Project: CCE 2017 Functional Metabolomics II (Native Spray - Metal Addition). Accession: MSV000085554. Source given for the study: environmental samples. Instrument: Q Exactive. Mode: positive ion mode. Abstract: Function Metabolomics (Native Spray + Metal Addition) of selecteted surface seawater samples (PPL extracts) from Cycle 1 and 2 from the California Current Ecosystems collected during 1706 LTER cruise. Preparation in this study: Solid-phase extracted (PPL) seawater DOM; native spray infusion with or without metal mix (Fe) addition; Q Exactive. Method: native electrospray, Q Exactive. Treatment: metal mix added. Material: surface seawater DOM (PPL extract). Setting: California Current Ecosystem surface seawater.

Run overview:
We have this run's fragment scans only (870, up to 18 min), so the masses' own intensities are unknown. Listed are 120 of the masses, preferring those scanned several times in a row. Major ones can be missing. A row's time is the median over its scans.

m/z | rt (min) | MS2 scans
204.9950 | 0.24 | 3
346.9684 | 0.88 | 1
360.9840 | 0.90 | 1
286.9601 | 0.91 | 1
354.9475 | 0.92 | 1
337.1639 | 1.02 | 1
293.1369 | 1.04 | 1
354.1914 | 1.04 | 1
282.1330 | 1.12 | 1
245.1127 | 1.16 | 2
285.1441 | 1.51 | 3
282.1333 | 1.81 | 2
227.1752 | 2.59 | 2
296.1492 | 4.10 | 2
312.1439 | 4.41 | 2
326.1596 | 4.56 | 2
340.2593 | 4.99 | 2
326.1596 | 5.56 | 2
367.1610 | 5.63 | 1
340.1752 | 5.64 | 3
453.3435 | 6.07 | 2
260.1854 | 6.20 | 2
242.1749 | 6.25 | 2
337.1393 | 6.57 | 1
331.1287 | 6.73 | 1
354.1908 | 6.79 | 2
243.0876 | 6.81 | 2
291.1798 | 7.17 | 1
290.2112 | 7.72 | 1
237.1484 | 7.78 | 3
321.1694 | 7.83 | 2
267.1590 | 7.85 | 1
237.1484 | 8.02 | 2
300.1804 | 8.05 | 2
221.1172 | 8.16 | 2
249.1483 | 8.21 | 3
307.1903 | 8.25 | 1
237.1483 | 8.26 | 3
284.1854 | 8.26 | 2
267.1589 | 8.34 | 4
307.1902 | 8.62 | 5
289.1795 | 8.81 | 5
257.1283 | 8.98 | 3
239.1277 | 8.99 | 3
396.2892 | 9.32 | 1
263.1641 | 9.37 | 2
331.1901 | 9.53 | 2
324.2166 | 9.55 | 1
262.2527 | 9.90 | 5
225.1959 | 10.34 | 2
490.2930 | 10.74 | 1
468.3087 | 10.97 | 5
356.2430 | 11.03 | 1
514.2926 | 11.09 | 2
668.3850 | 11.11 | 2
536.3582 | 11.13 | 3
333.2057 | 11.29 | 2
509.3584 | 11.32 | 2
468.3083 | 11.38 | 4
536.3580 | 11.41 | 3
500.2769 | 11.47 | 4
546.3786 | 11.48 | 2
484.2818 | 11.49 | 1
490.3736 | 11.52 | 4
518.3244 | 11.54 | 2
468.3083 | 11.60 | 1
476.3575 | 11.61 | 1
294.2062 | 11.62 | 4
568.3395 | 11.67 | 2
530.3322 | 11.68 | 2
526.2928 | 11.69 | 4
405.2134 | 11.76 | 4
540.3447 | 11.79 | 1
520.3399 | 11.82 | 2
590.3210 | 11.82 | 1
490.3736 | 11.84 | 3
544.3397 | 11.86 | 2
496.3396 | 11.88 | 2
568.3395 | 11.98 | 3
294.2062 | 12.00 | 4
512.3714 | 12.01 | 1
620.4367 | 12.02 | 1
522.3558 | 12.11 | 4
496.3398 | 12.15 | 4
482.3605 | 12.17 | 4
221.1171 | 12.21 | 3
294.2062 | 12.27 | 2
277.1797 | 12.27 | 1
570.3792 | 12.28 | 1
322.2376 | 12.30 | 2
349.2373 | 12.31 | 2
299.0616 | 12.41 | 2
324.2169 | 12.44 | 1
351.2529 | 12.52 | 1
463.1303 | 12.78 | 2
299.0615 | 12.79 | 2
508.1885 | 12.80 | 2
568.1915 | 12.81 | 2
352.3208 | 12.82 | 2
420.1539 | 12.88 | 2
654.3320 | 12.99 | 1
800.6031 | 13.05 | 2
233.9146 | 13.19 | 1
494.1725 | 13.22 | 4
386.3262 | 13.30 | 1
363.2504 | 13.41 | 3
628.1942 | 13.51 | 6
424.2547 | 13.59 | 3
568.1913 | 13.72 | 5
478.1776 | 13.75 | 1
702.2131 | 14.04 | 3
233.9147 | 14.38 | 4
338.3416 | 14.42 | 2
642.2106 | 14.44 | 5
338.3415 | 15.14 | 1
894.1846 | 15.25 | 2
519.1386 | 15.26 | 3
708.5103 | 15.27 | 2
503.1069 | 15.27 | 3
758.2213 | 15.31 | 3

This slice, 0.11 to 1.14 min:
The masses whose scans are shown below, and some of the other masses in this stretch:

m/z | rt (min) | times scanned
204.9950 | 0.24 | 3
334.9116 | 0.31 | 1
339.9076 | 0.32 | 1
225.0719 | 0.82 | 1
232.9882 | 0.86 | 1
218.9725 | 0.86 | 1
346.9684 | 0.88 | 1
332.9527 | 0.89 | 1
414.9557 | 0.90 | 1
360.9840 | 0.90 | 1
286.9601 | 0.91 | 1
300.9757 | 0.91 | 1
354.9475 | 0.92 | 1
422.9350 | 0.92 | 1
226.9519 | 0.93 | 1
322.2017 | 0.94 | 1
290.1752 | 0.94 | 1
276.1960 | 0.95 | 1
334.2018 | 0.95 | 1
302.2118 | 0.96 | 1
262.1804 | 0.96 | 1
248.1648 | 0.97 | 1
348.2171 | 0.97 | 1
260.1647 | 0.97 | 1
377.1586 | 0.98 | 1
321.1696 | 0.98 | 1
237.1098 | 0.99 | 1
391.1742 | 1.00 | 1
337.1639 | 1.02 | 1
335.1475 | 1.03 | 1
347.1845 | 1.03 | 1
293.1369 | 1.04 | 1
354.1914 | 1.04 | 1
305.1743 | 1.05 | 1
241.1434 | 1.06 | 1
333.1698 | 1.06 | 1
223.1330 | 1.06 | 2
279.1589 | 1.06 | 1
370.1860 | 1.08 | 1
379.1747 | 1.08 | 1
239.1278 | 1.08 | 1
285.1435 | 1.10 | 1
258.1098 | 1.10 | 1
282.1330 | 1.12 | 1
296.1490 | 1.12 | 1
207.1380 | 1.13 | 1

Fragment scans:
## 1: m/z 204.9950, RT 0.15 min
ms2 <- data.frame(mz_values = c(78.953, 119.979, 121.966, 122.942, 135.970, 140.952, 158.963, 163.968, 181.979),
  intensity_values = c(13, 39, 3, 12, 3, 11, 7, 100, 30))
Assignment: Likely inorganic or metal-containing ion.

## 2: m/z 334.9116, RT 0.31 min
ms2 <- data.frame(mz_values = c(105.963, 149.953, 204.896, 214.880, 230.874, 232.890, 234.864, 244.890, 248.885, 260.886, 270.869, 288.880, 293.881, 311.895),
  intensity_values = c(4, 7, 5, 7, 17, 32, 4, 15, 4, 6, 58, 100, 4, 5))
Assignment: Likely inorganic or metal-containing ion.

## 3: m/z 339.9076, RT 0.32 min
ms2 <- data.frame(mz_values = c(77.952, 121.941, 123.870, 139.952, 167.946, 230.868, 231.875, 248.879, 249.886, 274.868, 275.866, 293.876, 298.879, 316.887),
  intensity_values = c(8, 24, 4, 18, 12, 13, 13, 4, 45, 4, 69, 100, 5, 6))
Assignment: Likely inorganic or metal-containing ion.

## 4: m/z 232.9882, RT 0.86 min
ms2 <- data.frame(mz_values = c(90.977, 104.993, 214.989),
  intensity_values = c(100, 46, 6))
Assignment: Ranked ion formulas (unconfirmed): C4H10O7PS+ 0.12.

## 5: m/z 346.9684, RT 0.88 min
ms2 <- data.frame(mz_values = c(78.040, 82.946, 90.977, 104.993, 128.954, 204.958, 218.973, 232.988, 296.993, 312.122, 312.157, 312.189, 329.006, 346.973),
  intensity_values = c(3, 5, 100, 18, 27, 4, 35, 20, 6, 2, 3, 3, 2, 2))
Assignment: Likely inorganic or metal-containing ion.

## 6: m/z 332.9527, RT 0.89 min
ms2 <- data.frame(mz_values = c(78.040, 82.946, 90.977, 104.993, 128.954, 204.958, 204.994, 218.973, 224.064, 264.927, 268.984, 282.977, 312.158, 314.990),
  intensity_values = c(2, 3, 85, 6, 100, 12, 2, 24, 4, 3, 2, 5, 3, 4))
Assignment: Likely inorganic or metal-containing ion.

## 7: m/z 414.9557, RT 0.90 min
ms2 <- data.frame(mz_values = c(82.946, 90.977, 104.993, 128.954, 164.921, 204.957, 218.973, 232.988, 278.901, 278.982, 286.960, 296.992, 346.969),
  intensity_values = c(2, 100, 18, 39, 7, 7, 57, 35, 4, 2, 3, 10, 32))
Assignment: Likely inorganic or metal-containing ion.

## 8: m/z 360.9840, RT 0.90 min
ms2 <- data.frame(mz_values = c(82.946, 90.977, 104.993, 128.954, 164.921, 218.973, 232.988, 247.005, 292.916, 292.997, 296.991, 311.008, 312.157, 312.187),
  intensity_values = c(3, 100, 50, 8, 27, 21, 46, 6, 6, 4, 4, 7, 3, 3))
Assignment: Likely inorganic or metal-containing ion.

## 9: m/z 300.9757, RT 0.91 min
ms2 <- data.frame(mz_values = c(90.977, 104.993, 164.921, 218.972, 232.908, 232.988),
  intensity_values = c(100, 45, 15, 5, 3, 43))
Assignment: Likely inorganic or metal-containing ion.

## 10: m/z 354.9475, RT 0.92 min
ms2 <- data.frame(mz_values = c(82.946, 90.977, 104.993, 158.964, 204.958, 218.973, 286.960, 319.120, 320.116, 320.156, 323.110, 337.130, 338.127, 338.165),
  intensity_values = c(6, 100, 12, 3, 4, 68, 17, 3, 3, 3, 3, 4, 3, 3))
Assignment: Likely inorganic or metal-containing ion.

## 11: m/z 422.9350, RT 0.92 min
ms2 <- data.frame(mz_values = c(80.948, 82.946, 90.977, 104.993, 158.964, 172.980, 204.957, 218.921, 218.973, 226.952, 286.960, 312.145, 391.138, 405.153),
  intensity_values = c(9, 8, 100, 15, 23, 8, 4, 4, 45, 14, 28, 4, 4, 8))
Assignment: Likely inorganic or metal-containing ion.

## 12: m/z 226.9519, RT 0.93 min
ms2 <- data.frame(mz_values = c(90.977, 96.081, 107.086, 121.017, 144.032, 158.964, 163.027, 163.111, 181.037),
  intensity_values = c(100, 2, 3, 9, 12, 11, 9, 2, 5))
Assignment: Likely salt cluster ion.

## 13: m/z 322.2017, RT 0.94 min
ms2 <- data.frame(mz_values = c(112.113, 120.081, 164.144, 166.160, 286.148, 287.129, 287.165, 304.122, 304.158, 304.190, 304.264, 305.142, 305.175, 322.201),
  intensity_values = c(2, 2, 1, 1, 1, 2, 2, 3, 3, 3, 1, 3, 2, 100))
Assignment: Tentative composition C18H28NO4+.
Fragment ions: 322.201: C18H28NO4+ precursor; 305.175: C18H25O4+ (NH3 lost); 287.165: C18H23O3+ (H2O + NH3 lost); 166.160: C11H20N+ (C7H8O4 lost); 164.144: C11H18N+ (C7H10O4 lost); 120.081: C8H10N+; 112.113: C7H14N+

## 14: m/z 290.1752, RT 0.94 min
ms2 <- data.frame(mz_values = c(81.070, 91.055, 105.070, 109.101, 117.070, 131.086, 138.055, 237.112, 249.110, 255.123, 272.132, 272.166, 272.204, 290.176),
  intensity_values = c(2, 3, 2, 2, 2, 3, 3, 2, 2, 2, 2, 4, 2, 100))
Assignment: Composition C17H24NO3+; not identified further.
Fragment ions: 290.176: C17H24NO3+ precursor; 272.166: C17H22NO2+ (H2O lost); 138.055: C7H8NO2+ (C10H16O lost); 131.086: C10H11+ (C7H13NO3 lost); 117.070: C9H9+ (C8H15NO3 lost); 109.101: C8H13+ (C9H11NO3 lost); 105.070: C8H9+ (C9H15NO3 lost); 91.055: C7H7+ (C10H17NO3 lost); 81.070: C6H9+

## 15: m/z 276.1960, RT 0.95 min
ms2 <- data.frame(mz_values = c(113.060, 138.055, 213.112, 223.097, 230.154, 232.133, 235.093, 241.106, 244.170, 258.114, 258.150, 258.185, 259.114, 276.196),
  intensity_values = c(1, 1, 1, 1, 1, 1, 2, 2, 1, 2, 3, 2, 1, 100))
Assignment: Tentative composition C17H26NO2+. This ion alone may not settle the call.

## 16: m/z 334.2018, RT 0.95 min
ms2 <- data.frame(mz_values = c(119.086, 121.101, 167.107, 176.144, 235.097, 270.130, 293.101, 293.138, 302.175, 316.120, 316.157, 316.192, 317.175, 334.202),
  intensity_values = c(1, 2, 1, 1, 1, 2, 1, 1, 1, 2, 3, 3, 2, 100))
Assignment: Tentative composition C19H28NO4+.
Fragment ions: 334.202: C19H28NO4+ precursor; 317.175: C19H25O4+ (NH3 lost); 316.192: C19H26NO3+ (H2O lost); 235.097: C13H15O4+ (C6H13N lost); 176.144: C12H18N+ (C7H10O4 lost); 167.107: C10H15O2+ (C9H13NO2 lost); 119.086: C9H11+

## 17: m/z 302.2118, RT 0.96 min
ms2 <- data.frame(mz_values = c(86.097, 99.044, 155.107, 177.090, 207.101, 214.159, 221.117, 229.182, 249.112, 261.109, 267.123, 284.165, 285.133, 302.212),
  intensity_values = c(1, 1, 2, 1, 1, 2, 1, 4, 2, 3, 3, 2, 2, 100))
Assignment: Fragments with one fitting formula: 155.107 C9H15O2+, 99.044 C5H7O2+, 86.097 C5H12N+.

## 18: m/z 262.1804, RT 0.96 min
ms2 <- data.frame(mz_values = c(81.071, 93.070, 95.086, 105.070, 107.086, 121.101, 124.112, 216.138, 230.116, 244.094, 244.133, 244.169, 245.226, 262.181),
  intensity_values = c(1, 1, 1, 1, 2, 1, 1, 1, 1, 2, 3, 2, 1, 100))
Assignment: Tentative composition C16H24NO2+.
Fragment ions: 262.181: C16H24NO2+ precursor; 124.112: C8H14N+ (C8H10O2 lost); 107.086: C8H11+ (C8H13NO2 lost); 105.070: C8H9+ (C8H15NO2 lost); 95.086: C7H11+ (C9H13NO2 lost); 93.070: C7H9+ (C9H15NO2 lost); 81.071: C6H9+ (C10H15NO2 lost)

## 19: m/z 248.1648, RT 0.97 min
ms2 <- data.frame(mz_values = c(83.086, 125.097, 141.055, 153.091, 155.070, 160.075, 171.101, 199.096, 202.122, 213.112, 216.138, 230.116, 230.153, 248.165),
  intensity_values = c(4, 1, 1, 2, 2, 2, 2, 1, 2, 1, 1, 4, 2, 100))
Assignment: Tentative composition C15H22NO2+.

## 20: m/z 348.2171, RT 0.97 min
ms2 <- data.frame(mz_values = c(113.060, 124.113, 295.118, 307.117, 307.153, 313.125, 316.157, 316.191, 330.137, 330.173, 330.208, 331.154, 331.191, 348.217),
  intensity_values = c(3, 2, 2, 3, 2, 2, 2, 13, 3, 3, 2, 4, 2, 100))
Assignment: Composition C20H30NO4+; not identified further.

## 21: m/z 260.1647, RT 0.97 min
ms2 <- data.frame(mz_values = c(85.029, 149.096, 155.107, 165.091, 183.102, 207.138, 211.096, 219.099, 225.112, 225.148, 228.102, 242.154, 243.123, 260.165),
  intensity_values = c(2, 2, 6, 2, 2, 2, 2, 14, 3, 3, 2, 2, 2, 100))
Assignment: Tentative composition C16H22NO2+.

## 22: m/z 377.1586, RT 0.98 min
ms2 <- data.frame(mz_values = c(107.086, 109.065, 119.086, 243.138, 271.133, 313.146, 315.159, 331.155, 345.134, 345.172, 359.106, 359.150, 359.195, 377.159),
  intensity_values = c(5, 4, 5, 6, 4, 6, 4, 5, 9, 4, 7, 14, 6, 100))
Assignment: Tentative composition C20H25O7+.
Fragment ions: 377.159: C20H25O7+ precursor; 359.150: C20H23O6+ (H2O lost); 345.134: C19H21O6+ (CH4O lost); 331.155: C19H23O5+ (CH2O2 lost); 271.133: C17H19O3+ (C3H6O4 lost); 243.138: C16H19O2+ (C4H6O5 lost); 119.086: C9H11+; 109.065: C7H9O+; 107.086: C8H11+

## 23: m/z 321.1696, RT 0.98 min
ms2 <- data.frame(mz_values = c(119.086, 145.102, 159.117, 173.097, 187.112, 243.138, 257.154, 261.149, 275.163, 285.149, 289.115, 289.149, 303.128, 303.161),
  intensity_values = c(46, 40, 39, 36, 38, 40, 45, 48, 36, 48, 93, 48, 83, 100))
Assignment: Neutral losses: H2O to 303.161, 2 H2O to 285.149, C2H4O2 to 261.149, CH2O2 + H2O to 257.154. Fragments with one fitting formula: 145.102 C11H13+, 119.086 C9H11+.

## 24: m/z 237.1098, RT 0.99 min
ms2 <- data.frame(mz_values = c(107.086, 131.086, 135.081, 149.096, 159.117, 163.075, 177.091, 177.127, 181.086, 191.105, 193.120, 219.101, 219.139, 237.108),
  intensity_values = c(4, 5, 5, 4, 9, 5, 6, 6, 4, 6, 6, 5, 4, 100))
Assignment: Neutral losses: H2O to 219.101, CO2 to 193.120, CH2O2 to 191.105, C2H4O2 to 177.091. Fragments with one fitting formula: 107.086 C8H11+.

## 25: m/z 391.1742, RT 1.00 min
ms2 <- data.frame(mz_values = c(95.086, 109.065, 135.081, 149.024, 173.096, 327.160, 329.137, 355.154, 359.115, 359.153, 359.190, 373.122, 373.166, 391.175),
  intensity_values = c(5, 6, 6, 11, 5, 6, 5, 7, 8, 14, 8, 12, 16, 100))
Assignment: Neutral losses: 2 H2O to 355.154, CH2O2 + H2O to 327.160. Fragments with one fitting formula: 173.096 C12H13O+, 149.024 C8H5O3+, 135.081 C9H11O+, 109.065 C7H9O+, 95.086 C7H11+.

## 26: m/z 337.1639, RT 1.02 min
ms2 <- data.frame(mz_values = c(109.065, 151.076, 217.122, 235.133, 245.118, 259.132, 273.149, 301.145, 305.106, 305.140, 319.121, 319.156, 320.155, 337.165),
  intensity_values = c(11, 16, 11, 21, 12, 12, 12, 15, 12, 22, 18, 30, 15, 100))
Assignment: Composition C18H25O6+; not identified further.
Fragment ions: 337.165: C18H25O6+ precursor; 319.156: C18H23O5+ (H2O lost); 305.140: C17H21O5+ (CH4O lost); 301.145: C18H21O4+ (2 H2O lost); 273.149: C17H21O3+ (CH2O2 + H2O lost); 245.118: C15H17O3+ (C3H8O3 lost); 217.122: C14H17O2+ (C4H8O4 lost); 151.076: C9H11O2+ (C9H14O4 lost); 109.065: C7H9O+

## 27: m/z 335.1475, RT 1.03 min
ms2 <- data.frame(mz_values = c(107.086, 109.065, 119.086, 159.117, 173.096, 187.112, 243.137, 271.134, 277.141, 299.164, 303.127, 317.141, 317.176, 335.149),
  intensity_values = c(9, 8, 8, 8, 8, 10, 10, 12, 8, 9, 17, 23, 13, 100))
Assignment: Tentative composition C17H20N4NaO2+.
Fragment ions: 335.149: C17H20N4NaO2+ precursor; 187.112: C13H15O+ (C4H5N4NaO lost); 173.096: C12H13O+ (C5H7N4NaO lost); 159.117: C12H15+ (C5H5N4NaO2 lost); 119.086: C9H11+; 109.065: C7H9O+; 107.086: C8H11+

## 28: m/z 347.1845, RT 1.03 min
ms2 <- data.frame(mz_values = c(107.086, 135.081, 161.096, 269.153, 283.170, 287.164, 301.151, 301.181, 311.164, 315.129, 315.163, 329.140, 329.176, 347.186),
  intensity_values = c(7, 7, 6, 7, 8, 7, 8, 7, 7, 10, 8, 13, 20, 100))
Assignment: Composition C20H27O5+; not identified further.
Fragment ions: 347.186: C20H27O5+ precursor; 329.176: C20H25O4+ (H2O lost); 311.164: C20H23O3+ (2 H2O lost); 301.181: C19H25O3+ (CH2O2 lost); 287.164: C18H23O3+ (C2H4O2 lost); 283.170: C19H23O2+ (CH2O2 + H2O lost); 161.096: C11H13O+ (C9H14O4 lost); 135.081: C9H11O+; 107.086: C8H11+

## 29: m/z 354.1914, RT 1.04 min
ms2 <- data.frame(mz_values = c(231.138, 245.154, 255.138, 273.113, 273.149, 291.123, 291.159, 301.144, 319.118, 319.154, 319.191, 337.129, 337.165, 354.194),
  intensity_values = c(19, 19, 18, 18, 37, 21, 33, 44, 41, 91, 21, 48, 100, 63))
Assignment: Ion C18H28NO6+, likely [M+NH4]+ of C18H24O6; structure open.
Fragment ions: 354.194: C18H28NO6+ precursor; 337.165: C18H25O6+ (NH3 lost); 319.154: C18H23O5+ (H2O + NH3 lost); 301.144: C18H21O4+ (2 H2O + NH3 lost); 291.159: C17H23O4+ (CH5NO2 lost); 291.123: C16H19O5+; 273.149: C17H21O3+; 273.113: C16H17O4+; 245.154: C16H21O2+ (C2H7NO4 lost)

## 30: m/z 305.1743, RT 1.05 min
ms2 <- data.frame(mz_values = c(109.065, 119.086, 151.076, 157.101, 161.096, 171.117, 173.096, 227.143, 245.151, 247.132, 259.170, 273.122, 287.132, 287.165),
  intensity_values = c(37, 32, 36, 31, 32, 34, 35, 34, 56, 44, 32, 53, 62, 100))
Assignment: Composition C18H25O4+; not identified further.
Fragment ions: 287.165: C18H23O3+ (H2O lost); 259.170: C17H23O2+ (CH2O2 lost); 173.096: C12H13O+ (C6H12O3 lost); 171.117: C13H15+ (C5H10O4 lost); 161.096: C11H13O+ (C7H12O3 lost); 157.101: C12H13+ (C6H12O4 lost); 151.076: C9H11O2+ (C9H14O2 lost); 119.086: C9H11+ (C9H14O4 lost); 109.065: C7H9O+ (C11H16O3 lost)

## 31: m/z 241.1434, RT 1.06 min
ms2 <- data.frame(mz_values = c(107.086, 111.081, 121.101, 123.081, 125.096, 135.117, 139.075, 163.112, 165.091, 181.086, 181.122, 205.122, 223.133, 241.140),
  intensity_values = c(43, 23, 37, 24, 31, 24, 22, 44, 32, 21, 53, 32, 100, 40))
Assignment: Ion C13H21O4+, likely [M+H]+ of C13H20O4; structure open.
Fragment ions: 223.133: C13H19O3+ (H2O lost); 205.122: C13H17O2+ (2 H2O lost); 181.122: C11H17O2+ (C2H4O2 lost); 181.086: C10H13O3+ (C3H8O lost); 165.091: C10H13O2+ (C3H8O2 lost); 163.112: C11H15O+ (C2H6O3 lost); 139.075: C8H11O2+ (C5H10O2 lost); 135.117: C10H15+ (C3H6O4 lost); 125.096: C8H13O+ (C5H8O3 lost); 123.081: C8H11O+ (C5H10O3 lost); 111.081: C7H11O+ (C6H10O3 lost); 107.086: C8H11+ (C5H10O4 lost)

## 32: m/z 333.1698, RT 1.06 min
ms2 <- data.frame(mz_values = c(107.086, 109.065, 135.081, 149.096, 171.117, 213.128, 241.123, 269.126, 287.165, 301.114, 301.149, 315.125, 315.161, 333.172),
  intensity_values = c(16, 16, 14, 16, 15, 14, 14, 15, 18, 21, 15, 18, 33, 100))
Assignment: Composition C19H25O5+; not identified further.
Fragment ions: 333.172: C19H25O5+ precursor; 315.161: C19H23O4+ (H2O lost); 287.165: C18H23O3+ (CH2O2 lost); 241.123: C16H17O2+ (C3H8O3 lost); 213.128: C15H17O+ (C4H8O4 lost); 171.117: C13H15+ (C6H10O5 lost); 149.096: C10H13O+ (C9H12O4 lost); 135.081: C9H11O+ (C10H14O4 lost); 109.065: C7H9O+; 107.086: C8H11+

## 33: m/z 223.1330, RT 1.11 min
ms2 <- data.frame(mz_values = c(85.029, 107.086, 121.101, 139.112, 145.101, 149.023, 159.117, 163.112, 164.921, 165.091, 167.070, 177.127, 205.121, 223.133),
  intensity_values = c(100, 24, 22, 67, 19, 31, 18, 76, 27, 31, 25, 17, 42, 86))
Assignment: Composition C13H19O3+; not identified further.
Fragment ions: 223.133: C13H19O3+ precursor; 177.127: C12H17O+ (CH2O2 lost); 167.070: C9H11O3+ (C4H8 lost); 165.091: C10H13O2+ (C3H6O lost); 163.112: C11H15O+ (C2H4O2 lost); 159.117: C12H15+ (CH2O2 + H2O lost); 145.101: C11H13+ (C2H6O3 lost); 139.112: C9H15O+ (C4H4O2 lost); 107.086: C8H11+ (C5H8O3 lost); 85.029: C4H5O2+ (C9H14O lost)

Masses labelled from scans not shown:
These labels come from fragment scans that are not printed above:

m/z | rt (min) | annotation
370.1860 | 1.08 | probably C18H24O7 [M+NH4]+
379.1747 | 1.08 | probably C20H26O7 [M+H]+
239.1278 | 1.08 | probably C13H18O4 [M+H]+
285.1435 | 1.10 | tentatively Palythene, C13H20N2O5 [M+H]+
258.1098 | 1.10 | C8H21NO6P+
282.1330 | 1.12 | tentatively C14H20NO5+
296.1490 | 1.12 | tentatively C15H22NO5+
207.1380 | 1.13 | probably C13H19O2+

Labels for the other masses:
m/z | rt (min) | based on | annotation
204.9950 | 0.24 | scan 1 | probably an inorganic or metal-containing ion
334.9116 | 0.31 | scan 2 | probably an inorganic or metal-containing ion
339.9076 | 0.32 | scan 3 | probably an inorganic or metal-containing ion
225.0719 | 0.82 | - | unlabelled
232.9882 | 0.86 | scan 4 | unlabelled
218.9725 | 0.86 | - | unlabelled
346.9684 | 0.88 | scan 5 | probably an inorganic or metal-containing ion
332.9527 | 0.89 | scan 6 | probably an inorganic or metal-containing ion
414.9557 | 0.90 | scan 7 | probably an inorganic or metal-containing ion
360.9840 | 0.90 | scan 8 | probably an inorganic or metal-containing ion
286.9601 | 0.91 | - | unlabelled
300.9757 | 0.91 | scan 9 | probably an inorganic or metal-containing ion
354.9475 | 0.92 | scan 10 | probably an inorganic or metal-containing ion
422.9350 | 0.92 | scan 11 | probably an inorganic or metal-containing ion
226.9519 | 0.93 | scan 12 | probably a salt cluster ion
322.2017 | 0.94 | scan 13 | tentatively C18H28NO4+
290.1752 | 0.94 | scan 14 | C17H24NO3+
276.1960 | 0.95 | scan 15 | tentatively C17H26NO2+
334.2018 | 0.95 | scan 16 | tentatively C19H28NO4+
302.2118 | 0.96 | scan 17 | unlabelled
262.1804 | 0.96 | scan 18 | tentatively C16H24NO2+
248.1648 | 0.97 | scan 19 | tentatively C15H22NO2+
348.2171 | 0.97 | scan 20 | probably C20H30NO4+
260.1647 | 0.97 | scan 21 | tentatively C16H22NO2+
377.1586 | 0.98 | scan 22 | tentatively C20H25O7+
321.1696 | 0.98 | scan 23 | unlabelled
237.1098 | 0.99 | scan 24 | unlabelled
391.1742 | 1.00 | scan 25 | unlabelled
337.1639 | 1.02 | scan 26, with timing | probably [M+H]+ of the molecule that gives 354.1914 (C18H24O6)
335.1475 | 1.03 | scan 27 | tentatively C17H20N4NaO2+
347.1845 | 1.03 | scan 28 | C20H27O5+
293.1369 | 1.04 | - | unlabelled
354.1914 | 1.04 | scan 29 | probably C18H24O6 [M+NH4]+
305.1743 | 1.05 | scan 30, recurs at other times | C18H25O4+ (perhaps background, or a peak's tail)
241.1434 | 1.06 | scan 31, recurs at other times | probably C13H20O4 [M+H]+ (perhaps background, or a peak's tail)
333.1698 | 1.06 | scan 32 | C19H25O5+
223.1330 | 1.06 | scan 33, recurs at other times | C13H19O3+ (perhaps background, or a peak's tail)
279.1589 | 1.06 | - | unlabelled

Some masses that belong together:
- At 1.04 min, 2 masses probably come from one molecule, C18H24O6: 354.1914 [M+NH4]+ and 337.1639 [M+H]+.